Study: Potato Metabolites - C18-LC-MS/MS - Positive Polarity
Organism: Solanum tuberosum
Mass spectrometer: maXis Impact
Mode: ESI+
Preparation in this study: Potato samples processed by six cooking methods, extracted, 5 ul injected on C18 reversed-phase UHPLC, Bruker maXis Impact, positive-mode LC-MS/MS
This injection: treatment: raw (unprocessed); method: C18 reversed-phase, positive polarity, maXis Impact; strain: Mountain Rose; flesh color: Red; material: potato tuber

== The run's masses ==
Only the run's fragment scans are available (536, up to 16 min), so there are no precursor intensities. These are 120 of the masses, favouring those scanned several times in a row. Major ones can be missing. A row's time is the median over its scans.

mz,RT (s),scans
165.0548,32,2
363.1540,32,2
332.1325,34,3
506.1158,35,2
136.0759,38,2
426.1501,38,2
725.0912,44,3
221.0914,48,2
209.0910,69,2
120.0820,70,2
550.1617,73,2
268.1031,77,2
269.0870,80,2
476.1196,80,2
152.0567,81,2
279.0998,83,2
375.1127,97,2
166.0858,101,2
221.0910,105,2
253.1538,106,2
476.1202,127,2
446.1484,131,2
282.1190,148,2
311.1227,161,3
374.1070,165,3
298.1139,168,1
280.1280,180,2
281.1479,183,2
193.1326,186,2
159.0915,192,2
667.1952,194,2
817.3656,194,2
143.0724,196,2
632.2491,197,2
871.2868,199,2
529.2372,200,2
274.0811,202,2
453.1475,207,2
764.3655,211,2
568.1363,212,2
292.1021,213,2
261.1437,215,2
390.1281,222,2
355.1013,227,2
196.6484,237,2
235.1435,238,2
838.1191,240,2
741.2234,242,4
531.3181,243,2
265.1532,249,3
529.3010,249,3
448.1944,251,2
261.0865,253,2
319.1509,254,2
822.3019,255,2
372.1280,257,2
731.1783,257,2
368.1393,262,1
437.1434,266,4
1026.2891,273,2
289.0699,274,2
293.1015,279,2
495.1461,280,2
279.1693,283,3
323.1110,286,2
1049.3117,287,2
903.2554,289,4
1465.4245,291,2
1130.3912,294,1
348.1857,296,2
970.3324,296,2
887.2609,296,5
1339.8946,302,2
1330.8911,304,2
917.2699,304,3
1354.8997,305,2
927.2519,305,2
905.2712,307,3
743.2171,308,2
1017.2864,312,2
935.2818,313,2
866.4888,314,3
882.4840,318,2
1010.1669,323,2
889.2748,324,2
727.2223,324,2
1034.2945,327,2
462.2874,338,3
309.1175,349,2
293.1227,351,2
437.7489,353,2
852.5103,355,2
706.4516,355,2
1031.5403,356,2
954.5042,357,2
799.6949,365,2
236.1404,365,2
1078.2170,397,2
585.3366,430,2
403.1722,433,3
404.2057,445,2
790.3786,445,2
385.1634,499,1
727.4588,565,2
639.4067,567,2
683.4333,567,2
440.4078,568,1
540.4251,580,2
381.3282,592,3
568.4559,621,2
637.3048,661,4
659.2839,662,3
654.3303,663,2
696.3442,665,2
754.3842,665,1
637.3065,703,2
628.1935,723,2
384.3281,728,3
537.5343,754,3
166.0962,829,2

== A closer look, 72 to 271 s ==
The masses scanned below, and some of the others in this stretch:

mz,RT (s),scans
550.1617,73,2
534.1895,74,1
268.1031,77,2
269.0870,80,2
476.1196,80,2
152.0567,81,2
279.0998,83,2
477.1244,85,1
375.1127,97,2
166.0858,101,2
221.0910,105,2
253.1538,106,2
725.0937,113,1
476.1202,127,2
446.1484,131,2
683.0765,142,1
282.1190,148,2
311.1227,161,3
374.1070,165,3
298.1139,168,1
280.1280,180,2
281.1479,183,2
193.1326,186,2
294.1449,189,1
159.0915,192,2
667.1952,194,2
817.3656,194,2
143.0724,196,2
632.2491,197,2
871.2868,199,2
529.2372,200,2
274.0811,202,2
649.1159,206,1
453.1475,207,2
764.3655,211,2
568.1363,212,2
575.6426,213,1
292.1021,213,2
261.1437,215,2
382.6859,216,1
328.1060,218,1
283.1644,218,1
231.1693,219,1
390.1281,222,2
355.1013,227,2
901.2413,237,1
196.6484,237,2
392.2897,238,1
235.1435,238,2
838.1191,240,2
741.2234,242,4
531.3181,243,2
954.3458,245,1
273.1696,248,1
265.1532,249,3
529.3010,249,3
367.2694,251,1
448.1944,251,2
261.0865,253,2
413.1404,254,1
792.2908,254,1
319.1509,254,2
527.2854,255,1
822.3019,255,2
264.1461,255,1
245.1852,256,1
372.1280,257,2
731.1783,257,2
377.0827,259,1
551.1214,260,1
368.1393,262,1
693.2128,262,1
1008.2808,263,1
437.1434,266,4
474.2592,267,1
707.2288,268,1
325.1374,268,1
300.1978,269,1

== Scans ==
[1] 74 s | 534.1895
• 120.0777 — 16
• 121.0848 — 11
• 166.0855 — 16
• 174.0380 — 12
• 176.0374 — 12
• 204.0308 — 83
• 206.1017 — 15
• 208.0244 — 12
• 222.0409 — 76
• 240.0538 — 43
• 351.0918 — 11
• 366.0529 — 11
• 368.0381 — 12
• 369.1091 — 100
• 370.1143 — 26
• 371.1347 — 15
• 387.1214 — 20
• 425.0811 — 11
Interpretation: Formula candidates: C25H32N3O8S+, score 0.09. Fragments with one fitting formula: 121.0848 C5H13O3+.

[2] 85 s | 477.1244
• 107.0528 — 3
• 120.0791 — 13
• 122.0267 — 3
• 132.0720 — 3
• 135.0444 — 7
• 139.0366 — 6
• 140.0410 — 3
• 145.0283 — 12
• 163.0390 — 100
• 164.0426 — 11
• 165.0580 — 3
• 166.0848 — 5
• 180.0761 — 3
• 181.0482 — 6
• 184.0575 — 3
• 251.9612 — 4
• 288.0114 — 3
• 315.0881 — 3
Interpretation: Ion formula probably C19H26NO11S+. What was isolated is the M+1 isotope of that ion.

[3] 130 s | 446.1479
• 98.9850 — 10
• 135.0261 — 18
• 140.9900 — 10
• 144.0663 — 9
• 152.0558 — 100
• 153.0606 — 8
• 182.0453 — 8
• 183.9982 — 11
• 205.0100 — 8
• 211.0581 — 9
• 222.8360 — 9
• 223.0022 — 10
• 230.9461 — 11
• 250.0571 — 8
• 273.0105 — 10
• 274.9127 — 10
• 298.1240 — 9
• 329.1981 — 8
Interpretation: Formula candidates: C19H28NO9S+, score 0.31. Fragments with one fitting formula: 144.0663 C6H10NO3+.

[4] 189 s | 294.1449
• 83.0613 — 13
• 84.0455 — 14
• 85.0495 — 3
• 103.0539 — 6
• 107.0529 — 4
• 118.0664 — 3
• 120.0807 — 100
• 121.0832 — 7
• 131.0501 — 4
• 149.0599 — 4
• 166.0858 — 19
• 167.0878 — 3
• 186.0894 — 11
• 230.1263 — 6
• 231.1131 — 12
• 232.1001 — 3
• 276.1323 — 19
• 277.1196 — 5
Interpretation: [M+H]+ of C14H19N3O4; probably Gln-Phe, NC(=O)CCC(N)C(=O)NC(Cc1ccccc1)C(=O)O or a near isomer. Likely class: Carboxylic acids and derivatives.
Peak formulas, by exact mass: 83.0613 = C4H7N2+; 103.0539 = C8H7+; 120.0807 = C8H10N+; 131.0501 = C9H7O+; 149.0599 = C9H9O2+; 166.0858 = C9H12NO2+; 231.1131 = C13H15N2O2+; 276.1323 = C14H18N3O3+; 277.1196 = C14H17N2O4+

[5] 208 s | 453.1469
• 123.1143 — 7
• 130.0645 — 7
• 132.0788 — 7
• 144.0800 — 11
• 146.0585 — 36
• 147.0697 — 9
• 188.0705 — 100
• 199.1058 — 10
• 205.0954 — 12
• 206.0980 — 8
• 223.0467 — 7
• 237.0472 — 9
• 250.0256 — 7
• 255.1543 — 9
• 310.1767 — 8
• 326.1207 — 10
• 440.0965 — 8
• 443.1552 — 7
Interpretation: Fragments with one fitting formula: 144.0800 C10H10N+, 130.0645 C9H8N+.

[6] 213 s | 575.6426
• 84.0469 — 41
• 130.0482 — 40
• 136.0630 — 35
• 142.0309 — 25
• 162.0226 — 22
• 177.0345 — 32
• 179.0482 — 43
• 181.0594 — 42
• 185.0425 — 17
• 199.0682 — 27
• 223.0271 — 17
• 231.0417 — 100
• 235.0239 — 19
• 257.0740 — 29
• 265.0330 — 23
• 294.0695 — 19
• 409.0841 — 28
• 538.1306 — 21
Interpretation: Unknown.

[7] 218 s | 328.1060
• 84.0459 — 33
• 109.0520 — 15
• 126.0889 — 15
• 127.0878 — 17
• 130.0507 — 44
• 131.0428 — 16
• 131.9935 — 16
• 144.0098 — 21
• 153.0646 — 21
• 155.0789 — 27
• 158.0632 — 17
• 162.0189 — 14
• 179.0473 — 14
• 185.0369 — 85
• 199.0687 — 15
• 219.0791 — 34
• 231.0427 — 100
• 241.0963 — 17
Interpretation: Fragments with one fitting formula: 130.0507 C5H8NO3+.

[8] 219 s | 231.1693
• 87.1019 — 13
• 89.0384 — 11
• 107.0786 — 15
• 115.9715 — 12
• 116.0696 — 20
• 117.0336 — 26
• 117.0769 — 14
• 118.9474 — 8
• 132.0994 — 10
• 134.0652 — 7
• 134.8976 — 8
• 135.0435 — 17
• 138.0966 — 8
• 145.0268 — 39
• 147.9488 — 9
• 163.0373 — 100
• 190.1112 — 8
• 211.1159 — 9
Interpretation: Ion formula probably C11H23N2O3+. This scan alone may not settle the call. Some main peaks are unassigned, so the spectrum may be mixed.

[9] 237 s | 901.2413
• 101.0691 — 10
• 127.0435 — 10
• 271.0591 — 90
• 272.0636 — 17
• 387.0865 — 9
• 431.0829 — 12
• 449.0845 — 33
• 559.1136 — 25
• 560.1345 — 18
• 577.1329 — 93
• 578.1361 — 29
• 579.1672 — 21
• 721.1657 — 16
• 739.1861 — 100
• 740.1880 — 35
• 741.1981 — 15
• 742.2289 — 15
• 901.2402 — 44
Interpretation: Neutral losses: C6H10O5 to 739.1861, C12H20O10 to 577.1329.

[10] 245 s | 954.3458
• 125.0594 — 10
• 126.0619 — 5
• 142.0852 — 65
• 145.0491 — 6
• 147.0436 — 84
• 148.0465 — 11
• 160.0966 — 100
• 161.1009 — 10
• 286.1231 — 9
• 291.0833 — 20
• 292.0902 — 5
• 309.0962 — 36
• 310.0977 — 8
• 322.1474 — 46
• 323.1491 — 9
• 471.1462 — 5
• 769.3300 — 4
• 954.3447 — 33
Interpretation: Ion formula probably C40H60NO25+.
Peak formulas, by exact mass: 125.0594 = C7H9O2+; 142.0852 = C7H12NO2+; 145.0491 = C6H9O4+; 147.0436 = C9H7O2+; 160.0966 = C7H14NO3+; 286.1231 = C20H16NO+; 309.0962 = C15H17O7+; 322.1474 = C13H24NO8+; 954.3447 = precursor

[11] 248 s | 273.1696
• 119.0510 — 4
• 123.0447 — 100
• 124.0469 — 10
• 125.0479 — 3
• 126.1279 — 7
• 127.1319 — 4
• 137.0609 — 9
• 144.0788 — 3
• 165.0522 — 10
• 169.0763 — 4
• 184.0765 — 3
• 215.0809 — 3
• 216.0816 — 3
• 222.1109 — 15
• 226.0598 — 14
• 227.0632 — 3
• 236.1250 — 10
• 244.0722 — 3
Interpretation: Fragments with one fitting formula: 126.1279 C8H16N+.

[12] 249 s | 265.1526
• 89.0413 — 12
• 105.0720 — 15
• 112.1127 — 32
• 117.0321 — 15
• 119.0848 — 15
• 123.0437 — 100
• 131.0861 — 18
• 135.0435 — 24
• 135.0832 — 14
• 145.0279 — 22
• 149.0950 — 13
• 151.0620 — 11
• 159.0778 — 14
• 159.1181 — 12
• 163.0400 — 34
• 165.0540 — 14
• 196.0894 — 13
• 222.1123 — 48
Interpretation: Ion formula probably C14H21N2O3+. This scan alone may not settle the call.
Structure candidates for C14H20N2O3 [M+H]+, most likely first: Phenamide, CC(C)(N)CC(=O)NC(Cc1ccccc1)C(=O)O 0.05; 2-(5-aminopentanoylamino)-3-phenylpropanoic acid, NCCCCC(=O)NC(Cc1ccccc1)C(=O)O 0.04; Valylphenylalanine, CC(C)C(N)C(=O)NC(Cc1ccccc1)C(=O)O 0.03; none of these 0.88
Peak formulas, by exact mass: 112.1127 = C7H14N+; 119.0848 = C9H11+; 123.0437 = C7H7O2+; 131.0861 = C10H11+; 135.0435 = C8H7O2+; 145.0279 = C9H5O2+; 149.0950 = C10H13O+; 151.0620 = C8H9NO2+•; 165.0540 = C9H9O3+; 222.1123 = C12H16NO3+

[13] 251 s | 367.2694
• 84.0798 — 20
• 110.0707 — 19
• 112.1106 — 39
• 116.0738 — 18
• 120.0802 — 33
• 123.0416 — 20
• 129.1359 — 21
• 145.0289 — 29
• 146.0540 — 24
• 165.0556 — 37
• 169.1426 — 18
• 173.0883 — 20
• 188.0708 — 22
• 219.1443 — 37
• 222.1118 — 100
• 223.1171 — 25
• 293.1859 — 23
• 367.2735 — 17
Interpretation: [M+H]+ of C19H34N4O3; a weak lead is NCCCNCCCCNCCCNC(=O)CCc1ccc(O)c(O)c1 or something close to it.

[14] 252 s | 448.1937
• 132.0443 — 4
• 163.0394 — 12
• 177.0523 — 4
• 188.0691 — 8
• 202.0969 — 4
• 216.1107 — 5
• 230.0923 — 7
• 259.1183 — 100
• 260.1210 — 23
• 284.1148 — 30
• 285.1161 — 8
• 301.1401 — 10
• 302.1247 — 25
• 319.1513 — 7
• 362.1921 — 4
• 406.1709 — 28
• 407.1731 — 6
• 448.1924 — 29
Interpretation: Tentatively NC1=NC2NCC(CNc3ccc(C(=O)NC(CCC(=O)O)C(=O)O)cc3)NC2C(=O)N1 (C19H25N7O6, [M+H]+). Likely class: Carboxylic acids and derivatives.
Structure candidates for C19H25N7O6 [M+H]+, most likely first: NC1=NC2NCC(CNc3ccc(C(=O)NC(CCC(=O)O)C(=O)O)cc3)NC2C(=O)N1 0.58; none of these 0.42
Peak formulas, by exact mass: 132.0443 = C8H6NO+; 163.0394 = C9H7O3+; 177.0523 = C6H5N6O+; 230.0923 = C12H12N3O2+; 284.1148 = C14H14N5O2+; 302.1247 = C14H16N5O3+; 319.1513 = C14H19N6O3+; 362.1921 = C16H24N7O3+; 406.1709 = C18H24N5O6+; 448.1924 = precursor

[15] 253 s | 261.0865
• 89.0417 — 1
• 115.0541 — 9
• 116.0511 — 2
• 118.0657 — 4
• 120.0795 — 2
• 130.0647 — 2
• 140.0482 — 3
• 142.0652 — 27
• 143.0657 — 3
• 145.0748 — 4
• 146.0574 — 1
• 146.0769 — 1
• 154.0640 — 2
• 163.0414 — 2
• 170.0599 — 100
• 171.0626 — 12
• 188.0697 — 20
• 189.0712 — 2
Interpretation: Tentatively O=C(O)C1Cc2c([nH]c3ccccc23)C(C(=O)O)N1 (C13H12N2O4, [M+H]+).
Structure candidates for C13H12N2O4 [M+H]+, most likely first: O=C(O)C1Cc2c([nH]c3ccccc23)C(C(=O)O)N1 0.59; none of these 0.41
Peak formulas, by exact mass: 115.0541 = C9H7+; 142.0652 = C10H8N+; 170.0599 = C11H8NO+; 188.0697 = C11H10NO2+

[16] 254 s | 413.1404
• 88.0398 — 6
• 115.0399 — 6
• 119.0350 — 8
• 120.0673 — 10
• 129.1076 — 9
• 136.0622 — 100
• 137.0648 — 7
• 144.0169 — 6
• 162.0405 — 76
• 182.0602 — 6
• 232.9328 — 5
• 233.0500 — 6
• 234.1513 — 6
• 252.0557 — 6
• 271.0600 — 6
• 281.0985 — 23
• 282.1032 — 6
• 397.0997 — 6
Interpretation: [M+H]+ of C15H20N6O8, probably N6-Threonylcarbamoyladenosine, CC(O)C(NC(=O)Nc1ncnc2c1ncn2C1OC(CO)C(O)C1O)C(=O)O. Likely class: Purine nucleosides.
Structure candidates for C15H20N6O8 [M+H]+, most likely first: N6-Threonylcarbamoyladenosine, CC(O)C(NC(=O)Nc1ncnc2c1ncn2C1OC(CO)C(O)C1O)C(=O)O 0.78; CC(O)C(NC(=O)N(c1ncnc2nc[nH]c12)C1OC(CO)C(O)C1O)C(=O)O 0.03; none of these 0.19
Peak formulas, by exact mass: 88.0398 = C3H6NO2+; 119.0350 = C5H3N4+; 120.0673 = C7H8N2+•; 136.0622 = C5H6N5+ protonated adenine; 182.0602 = C12H8NO+; 233.0500 = C6H9N4O6+; 252.0557 = C5H10N5O7+; 281.0985 = C10H13N6O4+ from *n1cnc2c(NC(=O)NC(C(=O)O)C(C)O)ncnc21

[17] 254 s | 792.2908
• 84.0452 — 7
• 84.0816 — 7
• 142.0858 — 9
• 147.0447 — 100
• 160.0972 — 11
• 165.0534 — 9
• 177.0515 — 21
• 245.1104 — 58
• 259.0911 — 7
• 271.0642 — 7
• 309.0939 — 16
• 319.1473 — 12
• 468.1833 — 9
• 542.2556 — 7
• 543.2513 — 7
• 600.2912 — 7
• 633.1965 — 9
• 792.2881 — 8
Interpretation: Ion formula probably C34H50NO20+.
Peak formulas, by exact mass: 84.0452 = C4H6NO+; 84.0816 = C5H10N+; 142.0858 = C7H12NO2+; 147.0447 = C9H7O2+; 160.0972 = C7H14NO3+; 165.0534 = C9H9O3+; 271.0642 = C8H15O10+; 319.1473 = C25H19+; 792.2881 = precursor

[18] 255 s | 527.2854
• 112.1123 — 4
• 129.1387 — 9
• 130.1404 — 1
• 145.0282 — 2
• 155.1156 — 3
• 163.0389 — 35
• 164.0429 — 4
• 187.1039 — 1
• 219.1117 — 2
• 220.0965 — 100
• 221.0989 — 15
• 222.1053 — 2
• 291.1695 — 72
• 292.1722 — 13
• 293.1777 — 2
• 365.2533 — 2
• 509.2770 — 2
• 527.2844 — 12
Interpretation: Tentatively O=C(C=Cc1ccc(O)c(O)c1)NCCCNCCCCNCCCNC(=O)C=Cc1ccc(O)c(O)c1 (C28H38N4O6, [M+H]+). Likely class: Cinnamic acids and derivatives.
Structure candidates for C28H38N4O6 [M+H]+, most likely first: O=C(C=Cc1ccc(O)c(O)c1)NCCCNCCCCNCCCNC(=O)C=Cc1ccc(O)c(O)c1 0.64; NCCCNCCCCN(CCCNC(=O)C=Cc1ccc(O)c(O)c1)C(=O)C=Cc1ccc(O)c(O)c1 0.04; NCCCN(CCCCN(CCCN)C(=O)C=Cc1ccc(O)c(O)c1)C(=O)C=Cc1ccc(O)c(O)c1 0.04; none of these 0.28
Peak formulas, by exact mass: 112.1123 = C7H14N+; 129.1387 = C7H17N2+; 163.0389 = C9H7O3+; 220.0965 = C12H14NO3+; 291.1695 = C16H23N2O3+; 527.2844 = precursor

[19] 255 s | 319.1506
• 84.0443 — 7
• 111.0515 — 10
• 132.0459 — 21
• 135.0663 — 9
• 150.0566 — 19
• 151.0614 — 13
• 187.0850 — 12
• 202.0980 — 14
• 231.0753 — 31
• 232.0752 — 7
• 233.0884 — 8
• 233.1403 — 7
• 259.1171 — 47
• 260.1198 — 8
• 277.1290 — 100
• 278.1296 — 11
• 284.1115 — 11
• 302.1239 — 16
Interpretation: C14H19N6O3+; most likely C14H18N6O3 as [M+H]+. No structure assigned.
Peak formulas, by exact mass: 84.0443 = C4H6NO+; 135.0663 = C6H7N4+; 151.0614 = C6H7N4O+; 187.0850 = C9H9N5+•; 202.0980 = C11H12N3O+; 231.0753 = C12H11N2O3+; 233.1403 = C12H17N4O+; 259.1171 = C13H15N4O2+; 277.1290 = C13H17N4O3+; 302.1239 = C14H16N5O3+

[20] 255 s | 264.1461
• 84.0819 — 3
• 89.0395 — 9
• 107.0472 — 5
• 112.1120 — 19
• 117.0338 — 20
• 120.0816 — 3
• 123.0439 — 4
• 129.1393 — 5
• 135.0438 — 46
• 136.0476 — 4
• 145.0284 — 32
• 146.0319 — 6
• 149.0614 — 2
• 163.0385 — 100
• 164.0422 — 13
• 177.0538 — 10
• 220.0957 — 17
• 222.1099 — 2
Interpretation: Formula candidates: C12H18N5O2+, score 0.13. Fragments with one fitting formula: 129.1393 C7H17N2+, 112.1120 C7H14N+, 89.0395 C7H5+.

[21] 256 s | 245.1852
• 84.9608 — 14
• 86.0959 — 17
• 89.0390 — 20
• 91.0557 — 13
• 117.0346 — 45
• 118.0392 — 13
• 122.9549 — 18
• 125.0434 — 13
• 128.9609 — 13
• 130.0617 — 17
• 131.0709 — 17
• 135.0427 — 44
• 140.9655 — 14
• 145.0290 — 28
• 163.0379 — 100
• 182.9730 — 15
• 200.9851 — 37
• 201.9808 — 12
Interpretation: Ion formula probably C12H25N2O3+. This scan alone may not settle the call. Some main peaks are unassigned, so the spectrum may be mixed.

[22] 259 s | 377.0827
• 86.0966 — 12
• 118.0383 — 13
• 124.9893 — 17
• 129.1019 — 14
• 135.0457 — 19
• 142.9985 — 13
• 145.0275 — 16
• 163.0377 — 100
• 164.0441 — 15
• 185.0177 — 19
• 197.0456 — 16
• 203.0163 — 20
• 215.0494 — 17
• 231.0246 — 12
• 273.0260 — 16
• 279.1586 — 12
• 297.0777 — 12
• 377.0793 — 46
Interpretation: Neutral losses: C6H10O4 to 231.0246. Fragments with one fitting formula: 86.0966 C5H12N+.

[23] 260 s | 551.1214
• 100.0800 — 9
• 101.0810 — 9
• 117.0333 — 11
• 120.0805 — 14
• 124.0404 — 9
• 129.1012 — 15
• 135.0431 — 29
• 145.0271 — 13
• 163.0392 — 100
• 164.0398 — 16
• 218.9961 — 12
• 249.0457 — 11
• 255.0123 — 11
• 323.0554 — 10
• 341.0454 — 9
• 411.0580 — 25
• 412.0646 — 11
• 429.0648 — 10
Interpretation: Fragments with one fitting formula: 120.0805 C8H10N+, 101.0810 C3H9N4+.

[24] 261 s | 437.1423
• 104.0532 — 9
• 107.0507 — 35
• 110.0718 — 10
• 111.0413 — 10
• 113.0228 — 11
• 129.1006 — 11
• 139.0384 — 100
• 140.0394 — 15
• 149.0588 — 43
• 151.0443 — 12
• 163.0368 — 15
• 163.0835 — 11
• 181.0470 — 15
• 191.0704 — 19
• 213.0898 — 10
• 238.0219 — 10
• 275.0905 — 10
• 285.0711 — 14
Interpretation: Neutral losses: C6H10O5 to 275.0905. Fragments with one fitting formula: 113.0228 C5H5O3+.

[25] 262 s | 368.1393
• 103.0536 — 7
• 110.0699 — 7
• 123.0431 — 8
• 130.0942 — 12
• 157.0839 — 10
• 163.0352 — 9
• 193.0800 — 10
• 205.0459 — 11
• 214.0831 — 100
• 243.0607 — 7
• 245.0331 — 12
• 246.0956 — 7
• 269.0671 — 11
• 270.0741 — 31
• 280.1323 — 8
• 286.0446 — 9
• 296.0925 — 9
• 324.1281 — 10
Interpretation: Fragments with one fitting formula: 103.0536 C8H7+.

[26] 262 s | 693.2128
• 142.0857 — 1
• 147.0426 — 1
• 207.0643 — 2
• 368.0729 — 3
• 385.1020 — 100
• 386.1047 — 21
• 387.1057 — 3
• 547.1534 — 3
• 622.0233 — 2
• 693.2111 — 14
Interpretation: Formula candidates: C31H37N2O16+, score 0.14.

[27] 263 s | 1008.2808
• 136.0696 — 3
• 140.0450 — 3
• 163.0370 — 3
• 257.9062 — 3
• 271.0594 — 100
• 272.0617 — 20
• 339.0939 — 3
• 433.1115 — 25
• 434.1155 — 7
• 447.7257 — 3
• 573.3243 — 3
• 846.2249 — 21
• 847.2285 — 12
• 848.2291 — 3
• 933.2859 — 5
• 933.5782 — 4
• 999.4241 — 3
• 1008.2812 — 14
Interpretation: Ion formula probably C45H54NO23S+. This scan alone may not settle the call.
Peak formulas, by exact mass: 271.0594 = C15H11O5+; 846.2249 = C39H44NO18S+; 933.2859 = C44H53O20S+; 1008.2812 = precursor

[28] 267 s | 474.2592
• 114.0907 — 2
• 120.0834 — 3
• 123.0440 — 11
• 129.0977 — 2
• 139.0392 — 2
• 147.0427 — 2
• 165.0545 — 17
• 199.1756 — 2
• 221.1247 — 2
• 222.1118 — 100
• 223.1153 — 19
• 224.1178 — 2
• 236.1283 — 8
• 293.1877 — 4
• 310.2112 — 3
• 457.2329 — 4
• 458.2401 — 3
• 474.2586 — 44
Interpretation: [M+H]+ of C25H35N3O6, probably Di-dihydrocaffeoyl spermidine, O=C(CCc1ccc(O)c(O)c1)NCCCCNCCCNC(=O)CCc1ccc(O)c(O)c1. Likely class: Phenols.
Structure candidates for C25H35N3O6 [M+H]+, most likely first: Di-dihydrocaffeoyl spermidine, O=C(CCc1ccc(O)c(O)c1)NCCCCNCCCNC(=O)CCc1ccc(O)c(O)c1 0.78; NCCCCN(CCCNC(=O)CCc1ccc(O)c(O)c1)C(=O)CCc1ccc(O)c(O)c1 0.06; NCCCNCCCCN(C(=O)CCc1ccc(O)c(O)c1)C(=O)CCc1ccc(O)c(O)c1 0.03; NCCCN(CCCCNC(=O)CCc1ccc(O)c(O)c1)C(=O)CCc1ccc(O)c(O)c1 0.03; none of these 0.10
Peak formulas, by exact mass: 123.0440 = C7H7O2+ from *Cc1ccc(O)c(O)c1; 165.0545 = C9H9O3+ from *C(=O)CCc1ccc(O)c(O)c1; 222.1118 = C12H16NO3+ from *CCCNC(=O)CCc1ccc(O)c(O)c1; 236.1283 = C13H18NO3+ from *CCCCNC(=O)CCc1ccc(O)c(O)c1; 457.2329 = C25H33N2O6+; 474.2586 = precursor

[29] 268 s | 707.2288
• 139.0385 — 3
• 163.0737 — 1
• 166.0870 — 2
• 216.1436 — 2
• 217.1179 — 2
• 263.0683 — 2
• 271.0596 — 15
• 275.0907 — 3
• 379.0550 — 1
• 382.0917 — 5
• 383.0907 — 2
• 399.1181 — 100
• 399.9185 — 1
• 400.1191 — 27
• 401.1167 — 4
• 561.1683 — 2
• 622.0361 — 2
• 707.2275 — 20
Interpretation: Formula candidates: C32H39N2O16+, score 0.10.

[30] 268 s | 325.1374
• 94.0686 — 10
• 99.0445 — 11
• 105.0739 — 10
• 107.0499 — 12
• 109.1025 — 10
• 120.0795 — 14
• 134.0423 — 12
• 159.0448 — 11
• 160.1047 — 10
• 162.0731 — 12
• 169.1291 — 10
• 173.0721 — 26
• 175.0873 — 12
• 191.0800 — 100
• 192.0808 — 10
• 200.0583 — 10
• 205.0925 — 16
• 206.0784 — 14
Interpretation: Ion formula probably C15H21N2O6+. This scan alone may not settle the call.

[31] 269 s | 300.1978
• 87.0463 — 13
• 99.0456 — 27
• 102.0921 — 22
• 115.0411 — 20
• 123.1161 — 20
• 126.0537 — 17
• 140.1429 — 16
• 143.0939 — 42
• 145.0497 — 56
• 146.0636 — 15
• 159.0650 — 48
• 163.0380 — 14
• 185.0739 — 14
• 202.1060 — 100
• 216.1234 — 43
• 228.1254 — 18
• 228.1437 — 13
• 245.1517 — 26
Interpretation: Fragments with one fitting formula: 140.1429 C9H18N+, 123.1161 C9H15+, 102.0921 C5H12NO+.

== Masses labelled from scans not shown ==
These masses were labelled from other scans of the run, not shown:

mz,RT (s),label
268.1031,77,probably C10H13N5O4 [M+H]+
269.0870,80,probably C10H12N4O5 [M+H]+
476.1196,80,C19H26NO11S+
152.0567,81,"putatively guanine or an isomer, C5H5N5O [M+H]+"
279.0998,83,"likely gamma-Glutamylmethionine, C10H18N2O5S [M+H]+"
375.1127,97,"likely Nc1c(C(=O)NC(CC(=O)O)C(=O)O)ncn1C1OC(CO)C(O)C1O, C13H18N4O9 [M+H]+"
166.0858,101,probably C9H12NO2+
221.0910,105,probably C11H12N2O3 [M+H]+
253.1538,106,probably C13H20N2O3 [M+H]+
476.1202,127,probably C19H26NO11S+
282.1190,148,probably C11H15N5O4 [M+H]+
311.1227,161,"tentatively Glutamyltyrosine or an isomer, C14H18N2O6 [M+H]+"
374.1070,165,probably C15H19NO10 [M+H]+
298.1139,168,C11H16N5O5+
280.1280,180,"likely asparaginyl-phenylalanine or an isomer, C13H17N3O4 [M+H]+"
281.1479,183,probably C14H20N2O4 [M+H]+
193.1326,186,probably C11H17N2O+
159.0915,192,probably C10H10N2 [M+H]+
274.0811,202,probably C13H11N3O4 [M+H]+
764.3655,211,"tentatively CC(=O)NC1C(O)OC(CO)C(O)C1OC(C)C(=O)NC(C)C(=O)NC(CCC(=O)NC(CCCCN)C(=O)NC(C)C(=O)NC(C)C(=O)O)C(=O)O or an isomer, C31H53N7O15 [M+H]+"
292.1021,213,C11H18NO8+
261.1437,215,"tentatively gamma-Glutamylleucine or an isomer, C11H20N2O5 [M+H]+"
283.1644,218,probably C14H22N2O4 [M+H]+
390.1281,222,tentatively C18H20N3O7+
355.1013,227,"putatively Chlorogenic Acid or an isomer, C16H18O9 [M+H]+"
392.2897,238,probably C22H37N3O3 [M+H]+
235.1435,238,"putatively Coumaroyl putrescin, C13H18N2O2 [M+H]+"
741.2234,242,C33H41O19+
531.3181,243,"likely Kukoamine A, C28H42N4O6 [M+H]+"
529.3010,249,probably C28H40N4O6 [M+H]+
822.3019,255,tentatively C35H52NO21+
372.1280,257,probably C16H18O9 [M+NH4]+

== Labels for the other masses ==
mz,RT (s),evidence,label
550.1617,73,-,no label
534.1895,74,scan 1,no label
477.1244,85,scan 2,perhaps an isotope peak of C19H26NO11S+
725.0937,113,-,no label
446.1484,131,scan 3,no label
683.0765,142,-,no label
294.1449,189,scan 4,"likely Gln-Phe or an isomer, C14H19N3O4 [M+H]+"
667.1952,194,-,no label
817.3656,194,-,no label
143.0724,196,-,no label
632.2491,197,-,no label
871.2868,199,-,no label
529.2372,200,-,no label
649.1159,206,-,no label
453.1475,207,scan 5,no label
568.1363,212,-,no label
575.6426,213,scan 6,no label
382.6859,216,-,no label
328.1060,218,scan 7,no label
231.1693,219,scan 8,tentatively C11H23N2O3+ (the spectrum may be mixed)
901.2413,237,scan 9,no label
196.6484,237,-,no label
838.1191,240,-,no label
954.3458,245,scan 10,tentatively C40H60NO25+
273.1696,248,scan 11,no label
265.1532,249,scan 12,tentatively C14H21N2O3+
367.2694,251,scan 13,"tentatively NCCCNCCCCNCCCNC(=O)CCc1ccc(O)c(O)c1 or an isomer, C19H34N4O3 [M+H]+"
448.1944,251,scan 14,"tentatively NC1=NC2NCC(CNc3ccc(C(=O)NC(CCC(=O)O)C(=O)O)cc3)NC2C(=O)N1, C19H25N7O6 [M+H]+"
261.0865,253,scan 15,"tentatively O=C(O)C1Cc2c([nH]c3ccccc23)C(C(=O)O)N1, C13H12N2O4 [M+H]+"
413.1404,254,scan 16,"likely N6-Threonylcarbamoyladenosine, C15H20N6O8 [M+H]+"
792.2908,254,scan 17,tentatively C34H50NO20+
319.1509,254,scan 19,probably C14H18N6O3 [M+H]+
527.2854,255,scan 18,"tentatively O=C(C=Cc1ccc(O)c(O)c1)NCCCNCCCCNCCCNC(=O)C=Cc1ccc(O)c(O)c1, C28H38N4O6 [M+H]+"
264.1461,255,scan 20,no label
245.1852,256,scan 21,tentatively C12H25N2O3+ (the spectrum may be mixed)
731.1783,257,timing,probably [2M+Na]+ of the molecule that gives 372.1280 (C16H18O9)
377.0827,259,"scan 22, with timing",probably [M+Na]+ of the molecule that gives 372.1280 (C16H18O9)
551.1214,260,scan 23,no label
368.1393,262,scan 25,no label
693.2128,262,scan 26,no label
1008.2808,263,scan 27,tentatively C45H54NO23S+
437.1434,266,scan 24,no label
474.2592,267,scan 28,"likely Di-dihydrocaffeoyl spermidine, C25H35N3O6 [M+H]+"
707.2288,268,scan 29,no label
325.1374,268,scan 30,tentatively C15H21N2O6+
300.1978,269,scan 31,no label

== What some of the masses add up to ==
- At 257 s, 3 masses probably come from one molecule, C16H18O9: 372.1280 [M+NH4]+, 377.0827 [M+Na]+ and 731.1783 [2M+Na]+.